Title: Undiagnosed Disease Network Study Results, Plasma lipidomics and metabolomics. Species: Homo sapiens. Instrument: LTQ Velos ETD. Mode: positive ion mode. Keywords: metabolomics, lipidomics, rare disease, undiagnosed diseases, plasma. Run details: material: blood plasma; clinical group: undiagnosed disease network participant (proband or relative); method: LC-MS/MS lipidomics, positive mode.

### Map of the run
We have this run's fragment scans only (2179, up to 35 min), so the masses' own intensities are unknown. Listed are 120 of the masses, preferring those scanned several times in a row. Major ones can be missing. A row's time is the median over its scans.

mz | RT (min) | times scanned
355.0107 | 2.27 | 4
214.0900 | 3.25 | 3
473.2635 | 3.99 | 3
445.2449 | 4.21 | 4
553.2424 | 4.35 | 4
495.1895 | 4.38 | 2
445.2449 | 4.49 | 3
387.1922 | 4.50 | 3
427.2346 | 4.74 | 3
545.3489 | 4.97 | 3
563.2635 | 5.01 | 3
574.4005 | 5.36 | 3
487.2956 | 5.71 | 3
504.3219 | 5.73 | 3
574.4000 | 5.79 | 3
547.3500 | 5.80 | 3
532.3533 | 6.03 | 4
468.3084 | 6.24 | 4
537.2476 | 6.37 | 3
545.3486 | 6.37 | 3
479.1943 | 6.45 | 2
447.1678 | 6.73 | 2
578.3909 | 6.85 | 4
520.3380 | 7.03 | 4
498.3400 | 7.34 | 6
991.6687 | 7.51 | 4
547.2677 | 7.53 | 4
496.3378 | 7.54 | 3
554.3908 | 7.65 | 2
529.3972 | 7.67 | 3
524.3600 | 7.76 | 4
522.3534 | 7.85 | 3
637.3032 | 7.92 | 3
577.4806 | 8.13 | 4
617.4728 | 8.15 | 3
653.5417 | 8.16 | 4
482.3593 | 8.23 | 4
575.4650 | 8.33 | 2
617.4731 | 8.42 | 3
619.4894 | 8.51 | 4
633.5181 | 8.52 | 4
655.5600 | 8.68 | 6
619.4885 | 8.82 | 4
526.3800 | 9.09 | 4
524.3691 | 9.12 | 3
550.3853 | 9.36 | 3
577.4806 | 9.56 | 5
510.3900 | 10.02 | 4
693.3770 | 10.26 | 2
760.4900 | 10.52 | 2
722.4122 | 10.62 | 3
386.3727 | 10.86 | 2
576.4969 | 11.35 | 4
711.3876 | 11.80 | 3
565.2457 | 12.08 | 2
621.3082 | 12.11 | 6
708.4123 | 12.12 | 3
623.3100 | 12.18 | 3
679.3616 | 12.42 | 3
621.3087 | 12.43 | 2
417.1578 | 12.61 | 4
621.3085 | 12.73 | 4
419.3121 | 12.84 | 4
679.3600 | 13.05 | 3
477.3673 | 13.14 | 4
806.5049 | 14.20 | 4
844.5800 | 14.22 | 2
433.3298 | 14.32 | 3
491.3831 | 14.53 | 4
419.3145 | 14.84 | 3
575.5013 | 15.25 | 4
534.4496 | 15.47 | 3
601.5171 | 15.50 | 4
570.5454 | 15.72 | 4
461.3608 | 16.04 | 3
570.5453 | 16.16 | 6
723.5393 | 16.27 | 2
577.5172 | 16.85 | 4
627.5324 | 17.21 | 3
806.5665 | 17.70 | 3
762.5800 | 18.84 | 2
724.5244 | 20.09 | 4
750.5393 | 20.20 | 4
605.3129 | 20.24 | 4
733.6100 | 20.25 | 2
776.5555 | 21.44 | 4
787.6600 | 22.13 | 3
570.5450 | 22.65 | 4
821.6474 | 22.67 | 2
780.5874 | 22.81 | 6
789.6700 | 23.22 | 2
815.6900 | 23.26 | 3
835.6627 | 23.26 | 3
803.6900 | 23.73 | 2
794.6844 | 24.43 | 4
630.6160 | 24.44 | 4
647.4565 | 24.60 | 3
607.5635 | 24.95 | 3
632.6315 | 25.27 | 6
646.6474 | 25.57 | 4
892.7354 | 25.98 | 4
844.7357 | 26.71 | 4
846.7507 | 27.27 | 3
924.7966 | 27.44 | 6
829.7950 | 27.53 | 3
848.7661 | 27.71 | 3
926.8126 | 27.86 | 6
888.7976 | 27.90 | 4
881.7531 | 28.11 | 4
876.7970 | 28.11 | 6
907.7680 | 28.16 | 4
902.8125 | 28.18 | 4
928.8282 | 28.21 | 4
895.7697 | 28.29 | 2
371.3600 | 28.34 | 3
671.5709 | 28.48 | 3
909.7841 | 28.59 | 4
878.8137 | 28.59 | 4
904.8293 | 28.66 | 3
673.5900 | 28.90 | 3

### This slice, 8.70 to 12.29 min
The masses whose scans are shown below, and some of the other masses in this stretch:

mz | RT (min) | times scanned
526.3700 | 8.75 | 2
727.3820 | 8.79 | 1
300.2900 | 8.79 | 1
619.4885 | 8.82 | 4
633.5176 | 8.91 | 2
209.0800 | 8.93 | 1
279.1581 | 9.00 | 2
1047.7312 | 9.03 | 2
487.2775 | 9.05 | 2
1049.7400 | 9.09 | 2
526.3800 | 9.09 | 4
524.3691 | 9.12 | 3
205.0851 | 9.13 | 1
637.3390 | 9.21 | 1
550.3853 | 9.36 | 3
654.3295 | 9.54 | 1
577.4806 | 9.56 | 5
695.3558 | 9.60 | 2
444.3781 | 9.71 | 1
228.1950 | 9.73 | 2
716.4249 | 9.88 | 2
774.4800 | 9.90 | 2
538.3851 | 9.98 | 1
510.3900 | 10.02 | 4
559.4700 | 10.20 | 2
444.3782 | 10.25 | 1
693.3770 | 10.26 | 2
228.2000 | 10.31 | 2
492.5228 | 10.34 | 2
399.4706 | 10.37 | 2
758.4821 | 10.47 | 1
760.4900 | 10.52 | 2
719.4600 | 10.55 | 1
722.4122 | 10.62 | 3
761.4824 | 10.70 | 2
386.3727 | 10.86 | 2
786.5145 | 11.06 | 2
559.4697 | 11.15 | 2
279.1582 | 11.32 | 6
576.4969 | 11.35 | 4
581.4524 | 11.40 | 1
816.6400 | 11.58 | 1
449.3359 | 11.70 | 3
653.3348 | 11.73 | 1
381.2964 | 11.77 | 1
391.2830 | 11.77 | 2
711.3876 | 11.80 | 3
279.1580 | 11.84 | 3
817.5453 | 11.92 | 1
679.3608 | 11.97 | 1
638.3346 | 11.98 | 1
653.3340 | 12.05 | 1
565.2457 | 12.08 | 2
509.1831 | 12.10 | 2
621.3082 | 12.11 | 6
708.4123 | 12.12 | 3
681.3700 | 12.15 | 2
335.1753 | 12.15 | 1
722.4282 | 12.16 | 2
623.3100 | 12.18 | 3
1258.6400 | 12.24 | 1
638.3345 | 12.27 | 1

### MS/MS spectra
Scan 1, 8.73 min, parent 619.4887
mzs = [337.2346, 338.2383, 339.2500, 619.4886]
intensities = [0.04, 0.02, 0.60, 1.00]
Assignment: Best ion formula, uncertain: C36H68NaO6+. Confidence 0.61.
Peak formulas, by exact mass:
- 619.4886 C36H68NaO6+ (precursor)
- 339.2500 C18H36NaO4+
- 337.2346 C18H34NaO4+

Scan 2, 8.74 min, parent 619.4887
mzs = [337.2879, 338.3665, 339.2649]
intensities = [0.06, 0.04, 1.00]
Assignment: Best ion formula, uncertain: C36H68NaO6+. This scan alone may not settle the call. Confidence 0.82.
Peak formulas, by exact mass:
- 337.2879 C25H37+

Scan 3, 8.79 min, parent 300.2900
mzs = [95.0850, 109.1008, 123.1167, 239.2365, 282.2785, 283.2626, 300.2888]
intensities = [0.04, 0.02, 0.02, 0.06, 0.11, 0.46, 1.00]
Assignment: [M+H]+ of C18H37NO2; probably Palmitoylethanolamide, CCCCCCCCCCCCCCCC(=O)NCCO or a near isomer. Confidence 0.74. Class: Organonitrogen compounds.
Peak formulas, by exact mass:
- 300.2888 C18H38NO2+ (precursor)
- 283.2626 C18H35O2+ loss of NH3
- 282.2785 C18H36NO+ loss of H2O
- 239.2365 C16H31O+ loss of C2H7NO
- 123.1167 C9H15+
- 109.1008 C8H13+
- 95.0850 C7H11+

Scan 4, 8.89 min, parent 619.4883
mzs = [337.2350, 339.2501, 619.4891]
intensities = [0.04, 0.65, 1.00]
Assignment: Best ion formula, uncertain: C36H68NaO6+. Confidence 0.90.
Peak formulas, by exact mass:
- 619.4891 C36H68NaO6+ (precursor)
- 339.2501 C18H36NaO4+
- 337.2350 C18H34NaO4+

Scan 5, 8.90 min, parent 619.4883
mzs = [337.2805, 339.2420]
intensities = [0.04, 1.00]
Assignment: Best ion formula, uncertain: C36H68NaO6+. This scan alone may not settle the call. Some main peaks are unassigned, so the spectrum may be mixed.

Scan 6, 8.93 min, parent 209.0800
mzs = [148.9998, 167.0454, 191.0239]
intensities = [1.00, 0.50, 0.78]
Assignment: Best ion formula, uncertain: C11H13O4+. This scan alone may not settle the call. Some main peaks are unassigned, so the spectrum may be mixed.

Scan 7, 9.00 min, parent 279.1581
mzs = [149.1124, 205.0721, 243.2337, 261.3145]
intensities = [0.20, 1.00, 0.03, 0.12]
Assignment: Ion formula C16H23O4+; adduct and structure open. This scan alone may not settle the call. Some main peaks are unassigned, so the spectrum may be mixed.

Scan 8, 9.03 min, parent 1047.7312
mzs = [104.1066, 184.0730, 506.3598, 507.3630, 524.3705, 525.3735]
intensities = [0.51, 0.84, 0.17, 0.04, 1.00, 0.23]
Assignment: Ion formula C52H109N2O14P2+; adduct and structure open. Confidence 0.99.
Peak formulas, by exact mass:
- 184.0730 C5H15NO4P+
- 104.1066 C5H14NO+

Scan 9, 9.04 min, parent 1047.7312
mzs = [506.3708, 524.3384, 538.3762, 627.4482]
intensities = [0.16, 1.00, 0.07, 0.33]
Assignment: Ion formula C52H109N2O14P2+; adduct and structure open. This scan alone may not settle the call. Some main peaks are unassigned, so the spectrum may be mixed.

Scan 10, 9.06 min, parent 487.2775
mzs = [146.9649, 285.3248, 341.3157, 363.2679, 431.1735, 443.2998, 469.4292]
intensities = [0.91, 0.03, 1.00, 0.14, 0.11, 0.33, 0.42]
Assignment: Best ion formula, uncertain: C23H45NaO7P+. This scan alone may not settle the call.

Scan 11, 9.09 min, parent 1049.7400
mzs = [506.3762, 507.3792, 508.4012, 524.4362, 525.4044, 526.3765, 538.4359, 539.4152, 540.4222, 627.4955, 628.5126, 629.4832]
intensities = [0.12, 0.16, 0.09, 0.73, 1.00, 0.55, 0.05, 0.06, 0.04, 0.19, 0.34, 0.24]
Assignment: Best ion formula, uncertain: C52H109N2O14P2+. The selected precursor is its M+2 isotope peak.

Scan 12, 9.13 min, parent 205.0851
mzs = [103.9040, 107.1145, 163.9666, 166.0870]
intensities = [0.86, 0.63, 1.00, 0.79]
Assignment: Best ion formula, uncertain: C12H13O3+.

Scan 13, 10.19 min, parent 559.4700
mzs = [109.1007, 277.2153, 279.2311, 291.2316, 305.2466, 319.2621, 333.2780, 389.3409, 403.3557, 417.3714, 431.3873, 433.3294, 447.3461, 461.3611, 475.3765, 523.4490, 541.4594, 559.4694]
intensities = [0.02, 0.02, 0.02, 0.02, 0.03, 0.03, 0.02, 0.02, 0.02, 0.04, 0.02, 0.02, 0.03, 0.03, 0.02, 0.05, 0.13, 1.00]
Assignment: Ion formula C36H63O4+; adduct and structure open. Confidence 0.96. Class: Fatty Acyls.
Peak formulas, by exact mass:
- 559.4694 C36H63O4+ (precursor)
- 541.4594 C36H61O3+ loss of H2O
- 523.4490 C36H59O2+ loss of 2 H2O
- 475.3765 C30H51O4+ loss of C6H12
- 461.3611 C29H49O4+ loss of C7H14
- 447.3461 C28H47O4+ loss of C8H16
- 433.3294 C27H45O4+ loss of C9H18
- 431.3873 C29H51O2+ loss of C7H12O2
- 417.3714 C28H49O2+ loss of C8H14O2
- 403.3557 C27H47O2+ loss of C9H16O2
- 389.3409 C26H45O2+ loss of C10H18O2
- 333.2780 C22H37O2+
- 319.2621 C21H35O2+
- 305.2466 C20H33O2+
- 291.2316 C19H31O2+
- 279.2311 C18H31O2+
- 277.2153 C18H29O2+
- 109.1007 C8H13+

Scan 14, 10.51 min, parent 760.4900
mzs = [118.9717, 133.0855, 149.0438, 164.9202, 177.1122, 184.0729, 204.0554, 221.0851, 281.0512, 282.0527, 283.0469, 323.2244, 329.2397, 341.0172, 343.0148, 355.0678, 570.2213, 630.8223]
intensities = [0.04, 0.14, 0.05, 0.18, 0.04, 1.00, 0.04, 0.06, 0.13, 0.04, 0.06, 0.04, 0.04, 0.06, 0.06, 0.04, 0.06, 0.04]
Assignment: Formula only (level 4): ion C43H71NO8P+; adduct uncertain.
Peak formulas, by exact mass:
- 184.0729 C5H15NO4P+
- 149.0438 C5H9O5+

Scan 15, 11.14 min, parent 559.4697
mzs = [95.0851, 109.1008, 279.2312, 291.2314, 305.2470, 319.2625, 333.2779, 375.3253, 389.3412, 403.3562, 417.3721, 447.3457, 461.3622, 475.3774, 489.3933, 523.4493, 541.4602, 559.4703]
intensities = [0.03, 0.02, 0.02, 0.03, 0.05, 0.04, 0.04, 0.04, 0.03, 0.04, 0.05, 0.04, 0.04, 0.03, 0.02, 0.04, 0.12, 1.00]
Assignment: Ion formula C36H63O4+; adduct and structure open. Confidence 0.96. Class: Fatty Acyls.
Peak formulas, by exact mass:
- 559.4703 C36H63O4+ (precursor)
- 541.4602 C36H61O3+ loss of H2O
- 523.4493 C36H59O2+ loss of 2 H2O
- 489.3933 C31H53O4+ loss of C5H10
- 475.3774 C30H51O4+ loss of C6H12
- 461.3622 C29H49O4+ loss of C7H14
- 447.3457 C28H47O4+ loss of C8H16
- 417.3721 C28H49O2+ loss of C8H14O2
- 403.3562 C27H47O2+ loss of C9H16O2
- 389.3412 C26H45O2+ loss of C10H18O2
- 375.3253 C25H43O2+ loss of C11H20O2
- 333.2779 C22H37O2+
- 319.2625 C21H35O2+
- 305.2470 C20H33O2+
- 291.2314 C19H31O2+
- 279.2312 C18H31O2+
- 109.1008 C8H13+
- 95.0851 C7H11+

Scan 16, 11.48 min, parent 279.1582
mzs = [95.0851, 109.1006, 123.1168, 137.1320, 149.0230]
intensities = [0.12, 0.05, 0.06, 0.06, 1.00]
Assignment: Level 3: C16H22O4 | [M+H]+ | Dibutyl phthalate or isomer | CCCCOC(=O)c1ccccc1C(=O)OCCCC. Class: Benzenoids / Benzene and substituted derivatives.
Peak formulas, by exact mass:
- 149.0230 C8H5O3+ loss of C8H18O
- 137.1320 C10H17+ loss of C6H6O4
- 123.1168 C9H15+ loss of C7H8O4
- 109.1006 C8H13+ loss of C8H10O4
- 95.0851 C7H11+ loss of C9H12O4

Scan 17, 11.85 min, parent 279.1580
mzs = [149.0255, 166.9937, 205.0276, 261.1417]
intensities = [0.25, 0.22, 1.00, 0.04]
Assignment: Ion formula C16H23O4+; adduct and structure open. This scan alone may not settle the call. Some main peaks are unassigned, so the spectrum may be mixed.

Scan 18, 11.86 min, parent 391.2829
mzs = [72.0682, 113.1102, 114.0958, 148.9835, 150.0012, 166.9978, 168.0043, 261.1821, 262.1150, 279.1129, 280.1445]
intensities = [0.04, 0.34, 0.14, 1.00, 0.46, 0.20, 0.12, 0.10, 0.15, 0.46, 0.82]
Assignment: Best ion formula, uncertain: C24H39O4+. This scan alone may not settle the call. Some main peaks are unassigned, so the spectrum may be mixed.

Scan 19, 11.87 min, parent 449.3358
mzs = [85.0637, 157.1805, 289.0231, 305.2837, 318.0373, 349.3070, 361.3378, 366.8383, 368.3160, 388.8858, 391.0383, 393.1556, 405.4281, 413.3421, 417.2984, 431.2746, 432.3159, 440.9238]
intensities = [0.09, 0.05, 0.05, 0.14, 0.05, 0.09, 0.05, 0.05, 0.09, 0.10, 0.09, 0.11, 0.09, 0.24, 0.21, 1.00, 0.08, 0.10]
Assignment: Best ion formula, uncertain: C26H45N2O4+. Some main peaks are unassigned, so the spectrum may be mixed.

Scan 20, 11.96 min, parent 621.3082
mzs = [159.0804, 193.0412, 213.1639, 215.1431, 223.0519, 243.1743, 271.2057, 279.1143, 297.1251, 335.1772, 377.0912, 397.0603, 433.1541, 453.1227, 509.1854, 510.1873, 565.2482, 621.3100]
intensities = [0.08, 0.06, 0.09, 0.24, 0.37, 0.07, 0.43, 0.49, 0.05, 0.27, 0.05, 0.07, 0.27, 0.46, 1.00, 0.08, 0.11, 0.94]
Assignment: C33H51O7P2+; most likely C33H50O7P2 as [M+H]+. No structure assigned. Confidence 0.96.
Peak formulas, by exact mass:
- 621.3100 C33H51O7P2+ (precursor)
- 565.2482 C29H43O7P2+ loss of C4H8
- 509.1854 C25H35O7P2+ loss of C8H16
- 453.1227 C21H27O7P2+ loss of C12H24
- 433.1541 C19H31O7P2+ loss of C14H20
- 397.0603 C17H19O7P2+
- 377.0912 C15H23O7P2+
- 297.1251 C15H22O4P+
- 279.1143 C15H20O3P+
- 271.2057 C19H27O+
- 243.1743 C17H23O+
- 223.0519 C11H12O3P+
- 215.1431 C15H19O+
- 213.1639 C16H21+
- 159.0804 C11H11O+

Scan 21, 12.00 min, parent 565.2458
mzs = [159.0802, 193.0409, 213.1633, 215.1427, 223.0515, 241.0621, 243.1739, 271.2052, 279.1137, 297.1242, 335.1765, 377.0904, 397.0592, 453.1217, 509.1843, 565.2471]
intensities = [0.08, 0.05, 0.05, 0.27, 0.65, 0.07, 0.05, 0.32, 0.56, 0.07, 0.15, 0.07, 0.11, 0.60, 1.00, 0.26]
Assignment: Best ion formula, uncertain: C29H43O7P2+. Confidence 0.58.
Peak formulas, by exact mass:
- 565.2471 C29H43O7P2+ (precursor)
- 509.1843 C25H35O7P2+ loss of C4H8
- 453.1217 C21H27O7P2+ loss of C8H16
- 397.0592 C17H19O7P2+ loss of C12H24
- 377.0904 C15H23O7P2+ loss of C14H20
- 335.1765 C19H28O3P+
- 297.1242 C15H22O4P+
- 279.1137 C15H20O3P+
- 271.2052 C19H27O+
- 243.1739 C17H23O+
- 241.0621 C11H14O4P+
- 223.0515 C11H12O3P+
- 215.1427 C15H19O+
- 213.1633 C16H21+
- 159.0802 C11H11O+

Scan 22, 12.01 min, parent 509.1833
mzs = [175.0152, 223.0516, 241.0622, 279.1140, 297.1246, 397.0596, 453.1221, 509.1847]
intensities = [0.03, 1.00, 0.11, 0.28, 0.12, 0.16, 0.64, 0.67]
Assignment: Reads as metal adduct ion. Confidence 0.66.

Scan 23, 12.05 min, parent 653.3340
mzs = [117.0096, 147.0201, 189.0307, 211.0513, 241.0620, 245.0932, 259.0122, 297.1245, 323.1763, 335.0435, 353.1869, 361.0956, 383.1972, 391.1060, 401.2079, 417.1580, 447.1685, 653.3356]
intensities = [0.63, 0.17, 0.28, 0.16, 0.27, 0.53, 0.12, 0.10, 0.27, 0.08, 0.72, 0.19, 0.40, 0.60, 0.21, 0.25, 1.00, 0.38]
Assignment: Best ion formula, uncertain: C34H55O8P2+. Confidence 0.57.
Peak formulas, by exact mass:
- 653.3356 C34H55O8P2+ (precursor)
- 447.1685 C20H33O7P2+
- 417.1580 C19H31O6P2+
- 391.1060 C16H25O7P2+
- 383.1972 C20H32O5P+
- 361.0956 C15H23O6P2+
- 353.1869 C19H30O4P+
- 335.0435 C12H17O7P2+
- 323.1763 C18H28O3P+
- 297.1245 C15H22O4P+
- 259.0122 C6H13O7P2+
- 245.0932 C11H18O4P+
- 241.0620 C11H14O4P+
- 211.0513 C10H12O3P+
- 189.0307 C7H10O4P+
- 147.0201 C5H8O3P+

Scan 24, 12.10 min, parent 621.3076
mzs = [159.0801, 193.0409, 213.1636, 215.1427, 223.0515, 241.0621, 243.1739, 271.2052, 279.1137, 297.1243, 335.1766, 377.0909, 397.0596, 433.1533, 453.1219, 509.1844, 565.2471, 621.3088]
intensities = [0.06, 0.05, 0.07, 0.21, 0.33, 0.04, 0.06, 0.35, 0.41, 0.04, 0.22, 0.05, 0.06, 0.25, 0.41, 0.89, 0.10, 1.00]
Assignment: C33H51O7P2+; most likely C33H50O7P2 as [M+H]+. No structure assigned. Confidence 0.96. Class: Benzene and substituted derivatives.
Peak formulas, by exact mass:
- 621.3088 C33H51O7P2+ (precursor)
- 565.2471 C29H43O7P2+ loss of C4H8
- 509.1844 C25H35O7P2+ loss of C8H16
- 453.1219 C21H27O7P2+ loss of C12H24
- 433.1533 C19H31O7P2+ loss of C14H20
- 397.0596 C17H19O7P2+
- 377.0909 C15H23O7P2+
- 335.1766 C19H28O3P+
- 297.1243 C15H22O4P+
- 279.1137 C15H20O3P+
- 271.2052 C19H27O+
- 243.1739 C17H23O+
- 241.0621 C11H14O4P+
- 223.0515 C11H12O3P+
- 215.1427 C15H19O+
- 213.1636 C16H21+
- 159.0801 C11H11O+

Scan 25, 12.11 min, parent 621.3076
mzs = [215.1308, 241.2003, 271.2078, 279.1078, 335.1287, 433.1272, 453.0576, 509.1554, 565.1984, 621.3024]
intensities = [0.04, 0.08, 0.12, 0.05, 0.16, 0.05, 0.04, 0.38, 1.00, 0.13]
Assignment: Ion formula C33H51O7P2+; adduct and structure open. This scan alone may not settle the call. Some main peaks are unassigned, so the spectrum may be mixed.

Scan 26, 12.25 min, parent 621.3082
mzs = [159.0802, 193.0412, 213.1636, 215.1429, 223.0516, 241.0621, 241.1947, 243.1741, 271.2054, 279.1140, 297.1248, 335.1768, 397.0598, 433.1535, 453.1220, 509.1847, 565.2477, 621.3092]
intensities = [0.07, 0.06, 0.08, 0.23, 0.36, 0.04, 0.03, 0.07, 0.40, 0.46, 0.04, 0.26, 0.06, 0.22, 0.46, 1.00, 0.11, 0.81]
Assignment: C33H51O7P2+; most likely C33H50O7P2 as [M+H]+. No structure assigned. Confidence 0.96. Class: Benzene and substituted derivatives.
Peak formulas, by exact mass:
- 621.3092 C33H51O7P2+ (precursor)
- 565.2477 C29H43O7P2+ loss of C4H8
- 509.1847 C25H35O7P2+ loss of C8H16
- 453.1220 C21H27O7P2+ loss of C12H24
- 433.1535 C19H31O7P2+ loss of C14H20
- 397.0598 C17H19O7P2+
- 335.1768 C19H28O3P+
- 297.1248 C15H22O4P+
- 279.1140 C15H20O3P+
- 271.2054 C19H27O+
- 243.1741 C17H23O+
- 223.0516 C11H12O3P+
- 215.1429 C15H19O+
- 213.1636 C16H21+
- 159.0802 C11H11O+

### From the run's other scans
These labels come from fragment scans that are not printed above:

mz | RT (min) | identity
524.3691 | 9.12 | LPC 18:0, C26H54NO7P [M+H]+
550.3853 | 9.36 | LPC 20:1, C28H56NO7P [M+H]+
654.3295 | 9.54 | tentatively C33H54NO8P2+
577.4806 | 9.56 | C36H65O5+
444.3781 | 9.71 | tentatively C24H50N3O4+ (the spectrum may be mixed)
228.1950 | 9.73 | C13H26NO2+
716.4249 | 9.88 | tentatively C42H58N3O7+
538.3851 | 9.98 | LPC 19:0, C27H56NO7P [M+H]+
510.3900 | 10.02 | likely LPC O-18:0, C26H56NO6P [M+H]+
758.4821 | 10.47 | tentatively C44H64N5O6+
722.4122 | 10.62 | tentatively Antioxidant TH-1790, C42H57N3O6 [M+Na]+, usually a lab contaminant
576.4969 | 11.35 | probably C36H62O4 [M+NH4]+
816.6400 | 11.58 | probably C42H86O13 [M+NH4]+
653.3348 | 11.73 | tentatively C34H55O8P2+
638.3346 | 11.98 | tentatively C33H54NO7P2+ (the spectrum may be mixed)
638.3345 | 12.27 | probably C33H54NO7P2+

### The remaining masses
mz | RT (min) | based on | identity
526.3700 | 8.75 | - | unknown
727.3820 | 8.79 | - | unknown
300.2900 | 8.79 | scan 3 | likely Palmitoylethanolamide or an isomer, C18H37NO2 [M+H]+
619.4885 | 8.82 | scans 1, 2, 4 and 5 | tentatively C36H68NaO6+
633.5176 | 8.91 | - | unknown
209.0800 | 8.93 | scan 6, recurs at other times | tentatively C11H13O4+ (the spectrum may be mixed) (perhaps background, or a peak's tail)
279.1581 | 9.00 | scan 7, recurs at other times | probably C16H23O4+ (the spectrum may be mixed) (perhaps background, or a peak's tail)
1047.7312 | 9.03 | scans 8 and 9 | C52H109N2O14P2+
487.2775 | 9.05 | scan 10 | tentatively C23H45NaO7P+
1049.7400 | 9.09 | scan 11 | perhaps an isotope peak of C52H109N2O14P2+
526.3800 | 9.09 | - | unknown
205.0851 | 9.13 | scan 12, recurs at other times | tentatively C12H13O3+ (perhaps background, or a peak's tail)
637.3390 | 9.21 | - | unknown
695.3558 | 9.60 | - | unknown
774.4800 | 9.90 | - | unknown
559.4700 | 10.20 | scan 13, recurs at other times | C36H63O4+ (perhaps background, or a peak's tail)
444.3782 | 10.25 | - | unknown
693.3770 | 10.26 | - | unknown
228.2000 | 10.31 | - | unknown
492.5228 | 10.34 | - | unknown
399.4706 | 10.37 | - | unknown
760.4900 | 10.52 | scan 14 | C43H71NO8P+
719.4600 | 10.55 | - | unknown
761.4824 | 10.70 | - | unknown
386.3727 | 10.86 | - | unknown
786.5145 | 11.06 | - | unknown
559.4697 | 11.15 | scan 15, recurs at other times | C36H63O4+ (perhaps background, or a peak's tail)
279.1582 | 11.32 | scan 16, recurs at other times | tentatively Dibutyl phthalate or an isomer, C16H22O4 [M+H]+, usually a lab contaminant (perhaps background, or a peak's tail)
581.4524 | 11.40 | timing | probably [M+Na]+ of the molecule that gives 576.4969 (C36H62O4)
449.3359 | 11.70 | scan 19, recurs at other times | tentatively C26H45N2O4+ (the spectrum may be mixed) (perhaps background, or a peak's tail)
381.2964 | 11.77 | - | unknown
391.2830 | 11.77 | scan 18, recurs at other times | tentatively C24H39O4+ (the spectrum may be mixed) (perhaps background, or a peak's tail)
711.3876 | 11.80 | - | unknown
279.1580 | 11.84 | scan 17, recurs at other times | probably C16H23O4+ (the spectrum may be mixed) (perhaps background, or a peak's tail)
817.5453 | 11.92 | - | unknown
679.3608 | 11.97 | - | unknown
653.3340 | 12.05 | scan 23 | tentatively C34H55O8P2+
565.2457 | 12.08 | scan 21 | tentatively C29H43O7P2+
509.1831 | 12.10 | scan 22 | probably a metal adduct ion
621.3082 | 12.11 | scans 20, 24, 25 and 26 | probably C33H50O7P2 [M+H]+
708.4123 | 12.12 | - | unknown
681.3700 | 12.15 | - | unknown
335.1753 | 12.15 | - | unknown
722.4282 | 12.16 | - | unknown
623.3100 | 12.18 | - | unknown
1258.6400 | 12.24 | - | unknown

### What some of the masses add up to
- At 11.35 min, 2 masses probably come from one molecule, C36H62O4: 576.4969 [M+NH4]+ and 581.4524 [M+Na]+.